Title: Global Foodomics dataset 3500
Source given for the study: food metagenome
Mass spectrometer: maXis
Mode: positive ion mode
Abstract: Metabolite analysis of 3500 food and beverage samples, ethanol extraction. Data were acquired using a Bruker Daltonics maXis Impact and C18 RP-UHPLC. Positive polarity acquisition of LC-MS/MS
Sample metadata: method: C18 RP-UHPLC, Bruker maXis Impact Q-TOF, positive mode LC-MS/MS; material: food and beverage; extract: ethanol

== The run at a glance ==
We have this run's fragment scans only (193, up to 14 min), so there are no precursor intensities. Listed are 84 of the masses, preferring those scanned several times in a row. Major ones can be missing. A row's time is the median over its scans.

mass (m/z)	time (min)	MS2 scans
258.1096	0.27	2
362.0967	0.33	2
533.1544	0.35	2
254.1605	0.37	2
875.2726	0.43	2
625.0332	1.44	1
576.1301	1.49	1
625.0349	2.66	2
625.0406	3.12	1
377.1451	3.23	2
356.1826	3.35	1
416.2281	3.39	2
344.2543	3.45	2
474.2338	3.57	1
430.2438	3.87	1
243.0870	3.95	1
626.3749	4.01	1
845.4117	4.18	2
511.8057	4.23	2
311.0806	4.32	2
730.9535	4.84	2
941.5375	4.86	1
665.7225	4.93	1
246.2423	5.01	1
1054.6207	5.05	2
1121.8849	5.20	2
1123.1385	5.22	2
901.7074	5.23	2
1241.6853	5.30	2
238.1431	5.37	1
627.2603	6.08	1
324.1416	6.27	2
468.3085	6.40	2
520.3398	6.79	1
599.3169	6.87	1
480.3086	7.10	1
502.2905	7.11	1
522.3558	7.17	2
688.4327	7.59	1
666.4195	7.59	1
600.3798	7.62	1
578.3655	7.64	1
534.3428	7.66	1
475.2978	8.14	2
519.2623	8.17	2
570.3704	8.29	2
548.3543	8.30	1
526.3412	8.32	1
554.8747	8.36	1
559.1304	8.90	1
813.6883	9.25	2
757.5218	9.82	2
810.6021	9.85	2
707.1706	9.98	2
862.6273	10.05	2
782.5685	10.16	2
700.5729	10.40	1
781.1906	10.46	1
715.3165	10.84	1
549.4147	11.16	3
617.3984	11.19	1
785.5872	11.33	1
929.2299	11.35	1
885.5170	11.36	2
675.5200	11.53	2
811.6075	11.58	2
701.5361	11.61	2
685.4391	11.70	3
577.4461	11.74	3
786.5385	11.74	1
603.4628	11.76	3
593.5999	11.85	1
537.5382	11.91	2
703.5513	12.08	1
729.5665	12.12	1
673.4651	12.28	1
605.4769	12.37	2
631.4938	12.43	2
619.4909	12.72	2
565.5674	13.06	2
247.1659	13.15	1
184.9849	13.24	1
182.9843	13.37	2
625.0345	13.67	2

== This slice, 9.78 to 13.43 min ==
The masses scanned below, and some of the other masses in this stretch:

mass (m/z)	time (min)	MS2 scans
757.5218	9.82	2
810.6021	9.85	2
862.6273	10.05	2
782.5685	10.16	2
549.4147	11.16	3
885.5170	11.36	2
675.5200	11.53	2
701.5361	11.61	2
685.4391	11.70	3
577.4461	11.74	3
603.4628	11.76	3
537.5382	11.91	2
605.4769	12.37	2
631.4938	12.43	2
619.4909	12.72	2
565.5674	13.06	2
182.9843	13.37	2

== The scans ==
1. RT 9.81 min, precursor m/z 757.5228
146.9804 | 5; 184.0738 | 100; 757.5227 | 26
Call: Tentative composition C41H75NO9P+. The selected precursor is its M+1 isotope peak.

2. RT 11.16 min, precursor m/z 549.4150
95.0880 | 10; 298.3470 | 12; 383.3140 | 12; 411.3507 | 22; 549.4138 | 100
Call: Ion formula C31H58NaO6+; adduct and structure open. A better scan would help confirm this.

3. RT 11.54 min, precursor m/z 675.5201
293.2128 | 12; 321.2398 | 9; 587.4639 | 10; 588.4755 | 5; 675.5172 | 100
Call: Tentative composition C39H72NaO7+. Likely class: Glycerolipids. A better scan would help confirm this.
Annotated peaks: m/z 588.4755 C37H64O5+•; m/z 675.5172 C39H72NaO7+ (precursor)

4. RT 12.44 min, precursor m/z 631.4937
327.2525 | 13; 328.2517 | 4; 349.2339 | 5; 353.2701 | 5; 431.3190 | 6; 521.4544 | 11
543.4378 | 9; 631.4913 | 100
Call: Tentative composition C37H68NaO6+.
Annotated peaks: m/z 327.2525 C19H35O4+; m/z 349.2339 C19H34NaO4+; m/z 631.4913 C37H68NaO6+ (precursor)

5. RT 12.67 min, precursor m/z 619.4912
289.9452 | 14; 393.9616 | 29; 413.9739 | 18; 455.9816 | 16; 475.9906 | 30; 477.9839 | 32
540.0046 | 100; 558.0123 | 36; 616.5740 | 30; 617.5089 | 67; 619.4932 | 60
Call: Ion formula C36H68NaO6+; adduct and structure open. A better scan would help confirm this. Much of the strong signal is not assigned to this ion.

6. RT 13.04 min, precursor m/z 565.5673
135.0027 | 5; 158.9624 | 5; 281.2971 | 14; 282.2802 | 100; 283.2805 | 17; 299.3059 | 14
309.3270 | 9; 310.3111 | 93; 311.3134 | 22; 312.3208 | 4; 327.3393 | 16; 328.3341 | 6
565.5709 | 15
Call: Ion formula C36H73N2O2+; adduct and structure open. A better scan would help confirm this.

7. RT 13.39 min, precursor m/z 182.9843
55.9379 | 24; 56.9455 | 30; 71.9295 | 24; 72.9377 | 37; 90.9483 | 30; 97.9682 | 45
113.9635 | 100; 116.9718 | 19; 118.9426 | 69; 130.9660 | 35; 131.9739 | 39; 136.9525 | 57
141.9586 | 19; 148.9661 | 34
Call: Likely inorganic or metal-containing ion.

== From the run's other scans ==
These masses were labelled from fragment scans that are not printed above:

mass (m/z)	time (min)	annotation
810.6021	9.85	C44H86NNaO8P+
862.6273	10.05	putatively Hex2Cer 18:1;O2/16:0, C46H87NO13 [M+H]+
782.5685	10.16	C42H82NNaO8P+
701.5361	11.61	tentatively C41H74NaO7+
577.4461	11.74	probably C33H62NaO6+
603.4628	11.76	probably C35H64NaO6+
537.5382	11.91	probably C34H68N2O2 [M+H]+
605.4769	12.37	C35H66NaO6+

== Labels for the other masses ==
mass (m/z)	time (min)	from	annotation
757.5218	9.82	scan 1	perhaps an isotope peak of C41H75NO9P+
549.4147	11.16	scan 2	probably C31H58NaO6+
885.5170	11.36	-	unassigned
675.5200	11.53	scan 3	tentatively C39H72NaO7+
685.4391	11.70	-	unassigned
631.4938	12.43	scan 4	tentatively C37H68NaO6+
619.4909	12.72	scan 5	probably C36H68NaO6+ (the spectrum may be mixed)
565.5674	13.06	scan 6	probably C36H73N2O2+
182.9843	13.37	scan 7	probably an inorganic or metal-containing ion